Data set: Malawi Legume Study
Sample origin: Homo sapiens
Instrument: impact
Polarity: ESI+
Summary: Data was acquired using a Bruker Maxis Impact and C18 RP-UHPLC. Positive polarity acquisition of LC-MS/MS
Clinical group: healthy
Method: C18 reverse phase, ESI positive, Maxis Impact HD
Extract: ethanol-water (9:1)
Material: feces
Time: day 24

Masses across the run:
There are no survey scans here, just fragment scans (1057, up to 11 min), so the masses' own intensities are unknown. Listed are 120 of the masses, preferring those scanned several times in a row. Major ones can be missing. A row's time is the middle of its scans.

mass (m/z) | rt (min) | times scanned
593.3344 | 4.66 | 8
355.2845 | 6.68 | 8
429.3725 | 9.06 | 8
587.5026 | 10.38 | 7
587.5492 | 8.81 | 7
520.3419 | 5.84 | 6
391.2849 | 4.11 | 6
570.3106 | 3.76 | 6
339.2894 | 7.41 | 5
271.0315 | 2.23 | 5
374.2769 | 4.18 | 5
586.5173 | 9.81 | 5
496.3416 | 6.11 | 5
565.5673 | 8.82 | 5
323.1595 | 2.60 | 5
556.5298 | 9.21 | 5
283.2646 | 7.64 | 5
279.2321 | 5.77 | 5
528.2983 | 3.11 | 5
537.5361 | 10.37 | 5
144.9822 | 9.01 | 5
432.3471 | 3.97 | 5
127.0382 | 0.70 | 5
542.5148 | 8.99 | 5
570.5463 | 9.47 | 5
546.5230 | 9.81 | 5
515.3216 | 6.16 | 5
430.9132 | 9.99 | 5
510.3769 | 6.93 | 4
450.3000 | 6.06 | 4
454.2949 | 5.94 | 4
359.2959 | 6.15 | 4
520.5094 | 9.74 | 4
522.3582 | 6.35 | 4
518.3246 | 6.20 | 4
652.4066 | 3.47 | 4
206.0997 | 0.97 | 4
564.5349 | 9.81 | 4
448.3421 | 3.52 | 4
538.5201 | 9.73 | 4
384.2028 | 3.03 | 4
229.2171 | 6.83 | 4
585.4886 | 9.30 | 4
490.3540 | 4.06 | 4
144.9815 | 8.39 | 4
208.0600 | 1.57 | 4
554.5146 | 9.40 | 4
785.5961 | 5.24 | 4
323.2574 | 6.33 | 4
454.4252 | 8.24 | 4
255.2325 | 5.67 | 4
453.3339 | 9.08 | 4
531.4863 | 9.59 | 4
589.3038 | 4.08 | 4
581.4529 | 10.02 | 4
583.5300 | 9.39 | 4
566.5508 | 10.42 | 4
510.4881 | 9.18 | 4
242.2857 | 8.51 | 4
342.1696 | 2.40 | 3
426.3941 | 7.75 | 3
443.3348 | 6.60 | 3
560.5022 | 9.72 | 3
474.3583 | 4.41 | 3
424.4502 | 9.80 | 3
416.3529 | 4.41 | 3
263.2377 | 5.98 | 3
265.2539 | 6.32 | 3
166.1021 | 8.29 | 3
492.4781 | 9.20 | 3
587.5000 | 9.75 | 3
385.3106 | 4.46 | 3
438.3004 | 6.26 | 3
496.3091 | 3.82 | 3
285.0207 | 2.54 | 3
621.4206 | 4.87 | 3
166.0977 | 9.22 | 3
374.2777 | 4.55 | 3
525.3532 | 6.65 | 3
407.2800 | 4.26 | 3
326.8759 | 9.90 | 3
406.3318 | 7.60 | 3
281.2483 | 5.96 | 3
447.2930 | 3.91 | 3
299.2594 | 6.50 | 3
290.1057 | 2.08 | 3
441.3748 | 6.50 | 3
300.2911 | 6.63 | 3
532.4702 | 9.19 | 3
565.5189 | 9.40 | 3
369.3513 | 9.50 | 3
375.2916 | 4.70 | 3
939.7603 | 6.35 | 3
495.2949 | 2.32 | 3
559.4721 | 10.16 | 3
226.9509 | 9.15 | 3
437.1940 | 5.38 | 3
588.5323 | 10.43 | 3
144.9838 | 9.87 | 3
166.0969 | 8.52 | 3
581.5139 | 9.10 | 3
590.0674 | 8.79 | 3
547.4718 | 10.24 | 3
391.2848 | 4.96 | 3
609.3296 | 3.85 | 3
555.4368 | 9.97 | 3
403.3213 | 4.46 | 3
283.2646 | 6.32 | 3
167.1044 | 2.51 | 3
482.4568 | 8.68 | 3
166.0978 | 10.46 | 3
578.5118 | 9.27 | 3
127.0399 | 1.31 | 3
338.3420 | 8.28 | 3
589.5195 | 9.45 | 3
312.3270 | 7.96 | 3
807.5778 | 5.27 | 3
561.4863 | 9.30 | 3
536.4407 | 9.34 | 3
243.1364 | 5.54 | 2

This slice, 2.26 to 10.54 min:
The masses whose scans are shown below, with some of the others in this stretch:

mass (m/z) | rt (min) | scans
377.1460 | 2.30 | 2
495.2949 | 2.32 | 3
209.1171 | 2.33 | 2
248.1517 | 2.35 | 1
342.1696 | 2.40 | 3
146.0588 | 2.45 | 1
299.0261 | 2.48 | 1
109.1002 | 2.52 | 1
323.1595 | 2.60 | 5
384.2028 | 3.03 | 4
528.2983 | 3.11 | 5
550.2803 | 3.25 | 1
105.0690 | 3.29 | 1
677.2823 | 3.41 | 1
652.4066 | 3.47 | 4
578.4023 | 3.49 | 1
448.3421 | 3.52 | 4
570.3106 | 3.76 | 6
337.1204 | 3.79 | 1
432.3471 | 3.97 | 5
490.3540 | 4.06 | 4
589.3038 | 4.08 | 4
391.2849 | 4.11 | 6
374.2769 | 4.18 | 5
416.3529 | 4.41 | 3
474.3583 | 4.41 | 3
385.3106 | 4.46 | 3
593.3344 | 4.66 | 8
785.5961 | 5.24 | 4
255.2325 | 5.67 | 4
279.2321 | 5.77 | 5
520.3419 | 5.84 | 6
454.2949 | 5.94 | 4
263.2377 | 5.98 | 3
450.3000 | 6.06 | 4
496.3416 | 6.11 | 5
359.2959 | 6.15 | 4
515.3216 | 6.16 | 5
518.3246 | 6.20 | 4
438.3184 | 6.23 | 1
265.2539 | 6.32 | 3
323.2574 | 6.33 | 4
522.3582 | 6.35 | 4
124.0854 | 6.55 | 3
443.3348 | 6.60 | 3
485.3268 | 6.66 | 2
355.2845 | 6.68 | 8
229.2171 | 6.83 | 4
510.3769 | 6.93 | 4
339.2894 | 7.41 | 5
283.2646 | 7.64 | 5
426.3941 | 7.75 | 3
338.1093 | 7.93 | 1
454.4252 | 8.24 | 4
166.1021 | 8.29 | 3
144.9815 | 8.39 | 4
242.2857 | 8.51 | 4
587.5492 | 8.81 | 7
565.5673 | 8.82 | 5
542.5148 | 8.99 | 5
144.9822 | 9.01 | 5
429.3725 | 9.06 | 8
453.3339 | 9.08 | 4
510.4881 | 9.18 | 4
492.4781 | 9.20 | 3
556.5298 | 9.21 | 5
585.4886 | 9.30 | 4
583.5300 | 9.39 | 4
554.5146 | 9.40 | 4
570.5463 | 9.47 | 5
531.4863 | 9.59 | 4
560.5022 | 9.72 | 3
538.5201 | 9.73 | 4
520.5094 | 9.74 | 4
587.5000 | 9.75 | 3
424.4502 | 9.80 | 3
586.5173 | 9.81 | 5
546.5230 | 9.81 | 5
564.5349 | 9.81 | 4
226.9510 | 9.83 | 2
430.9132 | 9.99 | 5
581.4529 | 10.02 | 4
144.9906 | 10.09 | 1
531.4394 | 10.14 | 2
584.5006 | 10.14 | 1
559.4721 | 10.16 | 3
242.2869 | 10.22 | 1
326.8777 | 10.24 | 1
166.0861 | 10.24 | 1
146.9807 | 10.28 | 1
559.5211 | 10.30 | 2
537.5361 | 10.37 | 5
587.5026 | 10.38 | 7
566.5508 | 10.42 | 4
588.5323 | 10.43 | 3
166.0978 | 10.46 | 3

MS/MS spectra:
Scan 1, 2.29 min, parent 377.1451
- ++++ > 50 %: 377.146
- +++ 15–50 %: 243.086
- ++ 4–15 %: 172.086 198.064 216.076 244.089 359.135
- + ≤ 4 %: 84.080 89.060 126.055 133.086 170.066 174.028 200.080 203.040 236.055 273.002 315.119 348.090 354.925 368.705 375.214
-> [M+H]+ of C17H20N4O6; best candidate, uncertain: Riboflavin, Cc1cc2nc3c(=O)[nH]c(=O)nc-3n(CC(O)C(O)C(O)CO)c2cc1C. Likely class: Pteridines and derivatives.
Candidates for C17H20N4O6 [M+H]+, with the chance of each: 0.69 Riboflavin, Cc1cc2nc3c(=O)[nH]c(=O)nc-3n(CC(O)C(O)C(O)CO)c2cc1C; 0.08 Cc1cc2nc(-c3nnco3)c(=O)n(CC(O)C(O)C(O)CO)c2cc1C; 0.05 Cc1cc2nc3[nH]c(=O)n(CC(O)C(O)C(O)CO)c(=O)c3nc2cc1C; 0.04 Cc1cccc2c1nc1c(=O)n(C)c(=O)nc-1n2CC(O)C(O)C(O)CO; 0.14 other
Peak formulas, by exact mass: 84.080 = C5H10N+; 89.060 = C4H9O2+; 126.055 = C6H8NO2+; 133.086 = C6H13O3+; 170.066 = C4H12NO6+; 172.086 = C10H10N3+; 200.080 = C11H10N3O+; 203.040 = C5H7N4O5+; 216.076 = C11H10N3O2+; 236.055 = C11H10NO5+; 359.135 = C17H19N4O5+ (loss of H2O); 377.146 = C17H21N4O6+ (precursor)

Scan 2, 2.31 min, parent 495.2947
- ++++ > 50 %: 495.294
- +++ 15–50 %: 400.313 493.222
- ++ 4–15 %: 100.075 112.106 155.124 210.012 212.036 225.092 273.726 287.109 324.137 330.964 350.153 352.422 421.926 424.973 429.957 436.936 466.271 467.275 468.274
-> Composition C28H39N4O4+; not identified further. This scan alone may not settle the call.

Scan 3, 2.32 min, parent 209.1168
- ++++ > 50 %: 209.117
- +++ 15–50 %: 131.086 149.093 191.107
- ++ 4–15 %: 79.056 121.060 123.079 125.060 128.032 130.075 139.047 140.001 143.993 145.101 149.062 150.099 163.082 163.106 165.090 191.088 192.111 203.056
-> Ion formula probably C12H17O3+.

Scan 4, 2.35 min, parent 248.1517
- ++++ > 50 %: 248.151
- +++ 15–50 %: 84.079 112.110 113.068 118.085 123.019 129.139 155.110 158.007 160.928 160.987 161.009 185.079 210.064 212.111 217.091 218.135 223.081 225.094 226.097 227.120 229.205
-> Ion formula probably C11H22NO5+. This scan alone may not settle the call. Much of the strong signal is not assigned to this ion.

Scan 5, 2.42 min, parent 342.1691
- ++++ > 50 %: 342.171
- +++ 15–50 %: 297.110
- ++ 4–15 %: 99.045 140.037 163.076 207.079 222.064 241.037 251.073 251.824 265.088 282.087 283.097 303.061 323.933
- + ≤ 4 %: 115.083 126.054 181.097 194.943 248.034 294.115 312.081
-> Ion formula probably C20H24NO4+.

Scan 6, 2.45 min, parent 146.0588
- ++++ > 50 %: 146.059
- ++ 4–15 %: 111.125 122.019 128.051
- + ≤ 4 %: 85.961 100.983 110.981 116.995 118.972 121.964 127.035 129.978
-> Composition C9H8NO+; not identified further. This scan alone may not settle the call.

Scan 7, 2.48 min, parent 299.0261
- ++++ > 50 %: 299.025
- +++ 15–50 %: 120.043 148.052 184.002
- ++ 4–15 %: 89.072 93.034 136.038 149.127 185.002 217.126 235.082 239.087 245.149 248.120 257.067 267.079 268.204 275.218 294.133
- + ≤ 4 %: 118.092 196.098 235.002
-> Likely formula C10H10N4O3S2 ([M+H]+, ion C10H11N4O3S2+). This scan alone may not settle the call.
Candidates for C10H10N4O3S2 [M+H]+, with the chance of each: 0.08 Cc1nnc(NS(=O)(=O)c2ccc(NC=O)cc2)s1 (in silico); 0.04 4-[(5-methyl-1,3,4-thiadiazol-2-yl)sulfamoyl]benzamide, Cc1nnc(NS(=O)(=O)c2ccc(C(N)=O)cc2)s1; 0.88 other
Peak formulas, by exact mass: 93.034 = C6H5O+; 136.038 = C7H6NO2+; 185.002 = C6H5N2O3S+; 235.082 = C10H11N4O3+ (loss of S2); 299.025 = C10H11N4O3S2+ (precursor)

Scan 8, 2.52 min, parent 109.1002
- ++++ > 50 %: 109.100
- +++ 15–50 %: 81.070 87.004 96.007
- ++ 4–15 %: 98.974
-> Ion formula probably C8H13+. This scan alone may not settle the call.

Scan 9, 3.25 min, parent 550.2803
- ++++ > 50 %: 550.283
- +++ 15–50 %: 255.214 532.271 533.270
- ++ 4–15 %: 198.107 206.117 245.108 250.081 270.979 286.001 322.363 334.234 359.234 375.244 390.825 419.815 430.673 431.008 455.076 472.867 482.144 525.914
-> Ion formula probably C27H45NNaO7S+. This ion alone may not settle the call.

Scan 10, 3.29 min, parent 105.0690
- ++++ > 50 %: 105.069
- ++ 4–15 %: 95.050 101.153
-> Composition C8H9+; not identified further. This scan alone may not settle the call.

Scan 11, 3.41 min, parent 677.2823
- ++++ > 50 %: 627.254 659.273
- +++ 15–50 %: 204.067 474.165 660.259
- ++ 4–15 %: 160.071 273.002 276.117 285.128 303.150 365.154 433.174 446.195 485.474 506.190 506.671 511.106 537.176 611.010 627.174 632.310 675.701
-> Ion formula probably C35H41N4O10+. This spectrum alone may not be enough to confirm it.
Peak formulas, by exact mass: 160.071 = C5H10N3O3+; 204.067 = C11H10NO3+; 276.117 = C10H18N3O6+; 474.165 = C26H24N3O6+; 506.190 = C27H28N3O7+; 511.106 = C23H19N4O10+; 537.176 = C29H29O10+; 659.273 = C35H39N4O9+ (loss of H2O); 660.259 = C35H38N3O10+ (loss of NH3)

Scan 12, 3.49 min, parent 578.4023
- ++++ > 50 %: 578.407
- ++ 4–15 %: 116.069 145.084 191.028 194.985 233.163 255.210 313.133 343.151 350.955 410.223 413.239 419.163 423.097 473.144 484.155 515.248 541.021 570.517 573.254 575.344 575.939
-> Ion formula probably C33H56NO7+. This scan alone may not settle the call.

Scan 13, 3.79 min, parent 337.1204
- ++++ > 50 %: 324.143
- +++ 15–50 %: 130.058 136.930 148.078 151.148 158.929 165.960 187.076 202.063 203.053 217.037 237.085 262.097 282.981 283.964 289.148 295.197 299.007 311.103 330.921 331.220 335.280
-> Ion formula probably C17H18N2NaO4+. This ion alone may not settle the call.

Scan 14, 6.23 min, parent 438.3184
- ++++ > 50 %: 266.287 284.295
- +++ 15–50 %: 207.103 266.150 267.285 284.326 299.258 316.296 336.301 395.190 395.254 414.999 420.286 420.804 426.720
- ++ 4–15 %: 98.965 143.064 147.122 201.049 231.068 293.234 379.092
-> Ion formula probably C25H44NO5+. This scan alone may not settle the call.

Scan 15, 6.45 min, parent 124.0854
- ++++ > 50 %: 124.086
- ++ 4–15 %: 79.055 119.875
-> Ion formula probably C4H11N3Na+. This scan alone may not settle the call.

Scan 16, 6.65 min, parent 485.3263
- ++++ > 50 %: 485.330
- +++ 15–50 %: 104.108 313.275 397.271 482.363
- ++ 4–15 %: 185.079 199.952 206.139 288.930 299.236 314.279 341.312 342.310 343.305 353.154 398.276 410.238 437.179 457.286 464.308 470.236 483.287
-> Low-mass fragments fit 104.108 C5H14NO+.

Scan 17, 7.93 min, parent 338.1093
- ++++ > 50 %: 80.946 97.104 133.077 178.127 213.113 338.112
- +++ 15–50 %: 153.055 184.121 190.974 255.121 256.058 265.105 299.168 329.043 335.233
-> Ion formula probably C18H18NaO5+. The selected precursor is its M+1 isotope peak.

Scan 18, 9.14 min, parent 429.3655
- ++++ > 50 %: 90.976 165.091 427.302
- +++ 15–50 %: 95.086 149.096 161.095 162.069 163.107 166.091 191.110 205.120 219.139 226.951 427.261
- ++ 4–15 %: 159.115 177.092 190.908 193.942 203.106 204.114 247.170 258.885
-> Low-mass fragments fit 163.107 C6H15N2O3+, 95.086 C7H11+.

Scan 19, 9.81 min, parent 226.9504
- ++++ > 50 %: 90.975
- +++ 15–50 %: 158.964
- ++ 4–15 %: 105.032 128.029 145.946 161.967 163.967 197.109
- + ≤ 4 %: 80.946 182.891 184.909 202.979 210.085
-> Reads as salt cluster ion.

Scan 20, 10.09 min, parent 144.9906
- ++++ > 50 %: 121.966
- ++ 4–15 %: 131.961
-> Reads as inorganic or metal-containing ion.

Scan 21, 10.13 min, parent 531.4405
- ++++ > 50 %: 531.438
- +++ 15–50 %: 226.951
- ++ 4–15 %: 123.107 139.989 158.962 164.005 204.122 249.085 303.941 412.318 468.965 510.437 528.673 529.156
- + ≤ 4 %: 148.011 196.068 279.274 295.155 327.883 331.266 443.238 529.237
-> Ion formula probably C32H60NaO4+. This ion alone may not settle the call.

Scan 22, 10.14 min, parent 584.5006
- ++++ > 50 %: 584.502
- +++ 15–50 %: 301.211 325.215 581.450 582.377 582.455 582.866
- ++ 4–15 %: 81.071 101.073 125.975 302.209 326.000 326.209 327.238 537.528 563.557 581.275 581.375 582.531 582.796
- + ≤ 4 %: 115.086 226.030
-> Low-mass fragments fit 115.086 C5H11N2O+, 81.071 C6H9+.

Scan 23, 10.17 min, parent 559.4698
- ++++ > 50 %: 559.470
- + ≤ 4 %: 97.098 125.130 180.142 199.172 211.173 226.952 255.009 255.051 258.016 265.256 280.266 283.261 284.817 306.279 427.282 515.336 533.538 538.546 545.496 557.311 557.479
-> Ion formula probably C36H63O4+. This scan alone may not settle the call.

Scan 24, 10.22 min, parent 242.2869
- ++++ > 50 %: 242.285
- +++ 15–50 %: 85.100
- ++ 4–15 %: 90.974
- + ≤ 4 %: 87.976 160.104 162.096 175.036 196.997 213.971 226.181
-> Composition C16H36N+; not identified further. This scan alone may not settle the call.

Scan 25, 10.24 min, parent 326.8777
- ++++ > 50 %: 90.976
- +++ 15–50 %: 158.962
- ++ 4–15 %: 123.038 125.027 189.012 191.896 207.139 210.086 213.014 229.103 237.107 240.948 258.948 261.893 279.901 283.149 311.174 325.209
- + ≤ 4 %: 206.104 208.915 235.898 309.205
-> Likely salt cluster ion: C2H6O6Cl2Na4K+.

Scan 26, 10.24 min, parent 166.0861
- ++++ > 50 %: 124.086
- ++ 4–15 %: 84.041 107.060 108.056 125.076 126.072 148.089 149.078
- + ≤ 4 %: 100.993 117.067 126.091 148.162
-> Ion formula probably C9H12NO2+. This scan alone may not settle the call.

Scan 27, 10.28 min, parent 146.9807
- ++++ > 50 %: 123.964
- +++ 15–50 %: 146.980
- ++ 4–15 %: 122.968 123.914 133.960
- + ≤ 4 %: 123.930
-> Reads as inorganic or metal-containing ion.

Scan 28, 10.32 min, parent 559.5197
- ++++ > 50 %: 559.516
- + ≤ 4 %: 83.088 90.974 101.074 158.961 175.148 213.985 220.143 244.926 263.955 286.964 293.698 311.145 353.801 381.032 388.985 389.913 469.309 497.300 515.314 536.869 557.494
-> Ion formula probably C34H68N2NaO2+. This ion alone may not settle the call.

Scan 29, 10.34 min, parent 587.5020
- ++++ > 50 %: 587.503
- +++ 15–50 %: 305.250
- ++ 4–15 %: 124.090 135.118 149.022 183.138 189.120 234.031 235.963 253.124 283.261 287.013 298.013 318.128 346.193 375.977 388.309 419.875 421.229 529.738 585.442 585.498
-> Ion formula probably C36H68NaO4+. This ion alone may not settle the call.

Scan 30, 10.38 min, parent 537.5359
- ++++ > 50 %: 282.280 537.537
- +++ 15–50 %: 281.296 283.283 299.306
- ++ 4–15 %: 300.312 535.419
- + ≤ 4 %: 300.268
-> Tentatively N-[2-(hexadecanoylamino)ethyl]hexadecanamide, CCCCCCCCCCCCCCCC(=O)NCCNC(=O)CCCCCCCCCCCCCCC or a related isomer (C34H68N2O2, [M+H]+). Likely class: Fatty Acyls.
Peak formulas, by exact mass: 281.296 = C18H37N2+; 282.280 = C18H36NO+; 299.306 = C18H39N2O+; 537.537 = C34H69N2O2+ (precursor)

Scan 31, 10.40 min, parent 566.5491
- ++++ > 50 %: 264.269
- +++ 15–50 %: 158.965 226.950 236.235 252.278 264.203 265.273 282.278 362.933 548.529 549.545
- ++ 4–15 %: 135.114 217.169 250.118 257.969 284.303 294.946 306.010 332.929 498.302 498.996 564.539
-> The fragments point to ceramide: Cer 18:1;O2/18:0, C36H71NO3, [M+H]+.
Peak formulas, by exact mass: 236.235 = C16H30N+; 264.269 = C18H34N+; 282.278 = C18H36NO+

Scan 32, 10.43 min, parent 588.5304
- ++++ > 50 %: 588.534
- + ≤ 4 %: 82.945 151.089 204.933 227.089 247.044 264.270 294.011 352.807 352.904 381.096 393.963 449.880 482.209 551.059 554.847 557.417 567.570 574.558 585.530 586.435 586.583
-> Elutes with scan 31, and the two masses fit one molecule, C36H71NO3, as [M+H]+ there and [M+Na]+ here. Going by this scan only: Ion formula probably C38H70NO3+. This scan alone may not settle the call.

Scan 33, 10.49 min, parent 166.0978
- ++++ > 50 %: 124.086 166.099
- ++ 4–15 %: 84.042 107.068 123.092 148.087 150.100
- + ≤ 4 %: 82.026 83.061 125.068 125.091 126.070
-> Likely formula C8H11N3O ([M+H]+, ion C8H12N3O+).
Candidates for C8H11N3O [M+H]+, with the chance of each: 0.08 CC(=O)Nc1ccc(C)c(N)n1 (in silico); 0.04 CC(=O)Nc1cc(C)cc(N)n1 (in silico); 0.03 CC(=O)Nc1nc(N)ccc1C (in silico); 0.85 other
Peak formulas, by exact mass: 123.092 = C7H11N2+ (loss of HNCO); 124.086 = C6H10N3+ (loss of C2H2O); 148.087 = C8H10N3+ (loss of H2O); 166.099 = C8H12N3O+ (precursor)

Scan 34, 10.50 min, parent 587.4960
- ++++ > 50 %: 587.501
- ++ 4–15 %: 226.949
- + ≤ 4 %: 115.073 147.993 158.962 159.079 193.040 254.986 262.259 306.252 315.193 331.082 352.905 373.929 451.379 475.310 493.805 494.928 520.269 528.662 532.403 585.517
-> Ion formula probably C36H68NaO4+. This ion alone may not settle the call.

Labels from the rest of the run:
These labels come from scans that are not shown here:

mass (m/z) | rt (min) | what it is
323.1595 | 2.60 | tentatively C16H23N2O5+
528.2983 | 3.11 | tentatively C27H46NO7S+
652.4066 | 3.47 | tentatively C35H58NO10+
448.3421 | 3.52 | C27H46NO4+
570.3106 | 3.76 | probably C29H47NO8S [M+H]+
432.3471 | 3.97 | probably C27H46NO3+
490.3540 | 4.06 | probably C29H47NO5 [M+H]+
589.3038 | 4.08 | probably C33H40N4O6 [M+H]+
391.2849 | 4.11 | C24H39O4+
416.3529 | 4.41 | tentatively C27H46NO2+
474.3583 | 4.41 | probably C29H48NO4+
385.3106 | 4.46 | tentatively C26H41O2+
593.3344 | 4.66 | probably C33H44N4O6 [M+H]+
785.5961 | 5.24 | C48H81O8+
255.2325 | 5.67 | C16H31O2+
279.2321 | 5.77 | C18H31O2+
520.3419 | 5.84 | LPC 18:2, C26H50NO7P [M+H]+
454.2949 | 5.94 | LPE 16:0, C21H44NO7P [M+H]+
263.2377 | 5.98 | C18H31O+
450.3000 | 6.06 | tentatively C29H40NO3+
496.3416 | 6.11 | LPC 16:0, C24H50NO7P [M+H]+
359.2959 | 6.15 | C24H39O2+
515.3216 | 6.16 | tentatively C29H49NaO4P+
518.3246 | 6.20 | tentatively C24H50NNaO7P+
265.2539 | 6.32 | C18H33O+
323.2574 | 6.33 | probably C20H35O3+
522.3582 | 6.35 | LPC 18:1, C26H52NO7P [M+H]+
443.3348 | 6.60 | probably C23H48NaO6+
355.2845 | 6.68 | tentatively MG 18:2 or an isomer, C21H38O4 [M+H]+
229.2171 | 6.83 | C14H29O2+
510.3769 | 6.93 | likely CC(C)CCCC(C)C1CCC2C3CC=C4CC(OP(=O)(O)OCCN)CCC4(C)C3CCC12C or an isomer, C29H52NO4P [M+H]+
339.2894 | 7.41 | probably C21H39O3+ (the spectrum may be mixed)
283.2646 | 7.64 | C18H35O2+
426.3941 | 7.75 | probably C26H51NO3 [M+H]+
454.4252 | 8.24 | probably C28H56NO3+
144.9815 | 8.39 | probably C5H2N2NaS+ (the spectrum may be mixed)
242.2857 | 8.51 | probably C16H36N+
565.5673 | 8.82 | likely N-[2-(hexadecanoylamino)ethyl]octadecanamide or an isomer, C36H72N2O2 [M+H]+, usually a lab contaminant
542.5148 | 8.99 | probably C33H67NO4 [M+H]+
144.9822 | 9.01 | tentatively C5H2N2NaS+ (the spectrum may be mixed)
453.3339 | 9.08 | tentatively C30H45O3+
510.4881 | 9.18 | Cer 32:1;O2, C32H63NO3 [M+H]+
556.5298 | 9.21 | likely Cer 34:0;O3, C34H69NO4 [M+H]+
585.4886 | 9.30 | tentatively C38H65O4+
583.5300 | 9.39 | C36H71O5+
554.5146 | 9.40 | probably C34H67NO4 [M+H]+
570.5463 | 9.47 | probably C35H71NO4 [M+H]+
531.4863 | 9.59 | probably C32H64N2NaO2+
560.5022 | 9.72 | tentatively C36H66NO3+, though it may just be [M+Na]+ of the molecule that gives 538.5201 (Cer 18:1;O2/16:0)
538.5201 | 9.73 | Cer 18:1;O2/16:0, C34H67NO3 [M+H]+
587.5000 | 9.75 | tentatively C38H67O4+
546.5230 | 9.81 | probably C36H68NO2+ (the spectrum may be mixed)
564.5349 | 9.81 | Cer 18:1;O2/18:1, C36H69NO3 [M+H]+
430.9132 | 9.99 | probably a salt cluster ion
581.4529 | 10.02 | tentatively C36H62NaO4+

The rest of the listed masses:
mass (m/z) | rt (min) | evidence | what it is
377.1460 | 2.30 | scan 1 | tentatively Riboflavin, C17H20N4O6 [M+H]+
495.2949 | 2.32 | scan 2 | probably C28H39N4O4+
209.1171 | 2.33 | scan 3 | tentatively C12H17O3+
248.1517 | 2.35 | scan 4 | tentatively C11H22NO5+ (the spectrum may be mixed)
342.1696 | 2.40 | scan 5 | tentatively C20H24NO4+
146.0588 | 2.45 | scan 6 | probably C9H8NO+
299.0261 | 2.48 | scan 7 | probably C10H10N4O3S2 [M+H]+
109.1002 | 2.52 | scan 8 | tentatively C8H13+
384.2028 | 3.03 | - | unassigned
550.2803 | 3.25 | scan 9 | tentatively C27H45NNaO7S+
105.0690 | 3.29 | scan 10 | probably C8H9+
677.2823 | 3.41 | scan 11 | tentatively C35H41N4O10+
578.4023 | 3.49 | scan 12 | tentatively C33H56NO7+
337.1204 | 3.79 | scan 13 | tentatively C17H18N2NaO4+
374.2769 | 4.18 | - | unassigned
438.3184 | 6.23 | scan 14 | tentatively C25H44NO5+
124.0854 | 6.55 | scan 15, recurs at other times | tentatively C4H11N3Na+ (perhaps background, or a peak's tail)
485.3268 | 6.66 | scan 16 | unassigned
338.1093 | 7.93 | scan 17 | perhaps an isotope peak of C18H18NaO5+
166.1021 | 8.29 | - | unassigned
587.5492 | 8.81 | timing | probably [M+Na]+ of the molecule that gives 565.5673 (likely N-[2-(hexadecanoylamino)ethyl]octadecanamide or an isomer), usually a lab contaminant
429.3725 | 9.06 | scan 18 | unassigned
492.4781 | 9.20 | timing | probably [M+H-H2O]+ of the molecule that gives 510.4881 (Cer 32:1;O2)
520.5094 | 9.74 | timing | probably [M+H-H2O]+ of the molecule that gives 538.5201 (Cer 18:1;O2/16:0)
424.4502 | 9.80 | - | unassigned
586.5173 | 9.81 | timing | probably [M+Na]+ of the molecule that gives 564.5349 (Cer 18:1;O2/18:1)
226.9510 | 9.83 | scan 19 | probably a salt cluster ion
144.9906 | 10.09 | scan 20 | probably an inorganic or metal-containing ion
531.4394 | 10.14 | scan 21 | tentatively C32H60NaO4+
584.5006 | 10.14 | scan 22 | unassigned
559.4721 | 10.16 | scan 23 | tentatively C36H63O4+
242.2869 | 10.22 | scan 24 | probably C16H36N+
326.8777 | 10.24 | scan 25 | probably a salt cluster ion
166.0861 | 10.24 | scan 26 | tentatively C9H12NO2+
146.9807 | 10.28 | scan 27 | probably an inorganic or metal-containing ion
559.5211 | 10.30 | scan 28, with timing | probably [M+Na]+ of the molecule that gives 537.5361 (tentatively N-[2-(hexadecanoylamino)ethyl]hexadecanamide or an isomer), usually a lab contaminant
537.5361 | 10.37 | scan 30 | tentatively N-[2-(hexadecanoylamino)ethyl]hexadecanamide or an isomer, C34H68N2O2 [M+H]+, usually a lab contaminant
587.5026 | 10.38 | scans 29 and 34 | tentatively C36H68NaO4+
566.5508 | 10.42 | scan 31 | Cer 18:1;O2/18:0, C36H71NO3 [M+H]+
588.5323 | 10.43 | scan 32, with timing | tentatively C38H70NO3+, though it may just be [M+Na]+ of the molecule that gives 566.5508 (Cer 18:1;O2/18:0)
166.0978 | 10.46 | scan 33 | probably C8H11N3O [M+H]+

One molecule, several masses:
- At 8.82 min, 2 masses probably come from one molecule, likely N-[2-(hexadecanoylamino)ethyl]octadecanamide or an isomer (C36H72N2O2), usually a lab contaminant: 565.5673 [M+H]+ and 587.5492 [M+Na]+.
- At 9.18 min, 2 masses probably come from one molecule, Cer 32:1;O2 (C32H63NO3): 510.4881 [M+H]+ and 492.4781 [M+H-H2O]+.
- At 9.73 min, 2 masses probably come from one molecule, Cer 18:1;O2/16:0 (C34H67NO3): 538.5201 [M+H]+ and 520.5094 [M+H-H2O]+.
- At 9.81 min, 2 masses probably come from one molecule, Cer 18:1;O2/18:1 (C36H69NO3): 564.5349 [M+H]+ and 586.5173 [M+Na]+.
- At 10.37 min, 2 masses probably come from one molecule, tentatively N-[2-(hexadecanoylamino)ethyl]hexadecanamide or an isomer (C34H68N2O2), usually a lab contaminant: 537.5361 [M+H]+ and 559.5211 [M+Na]+.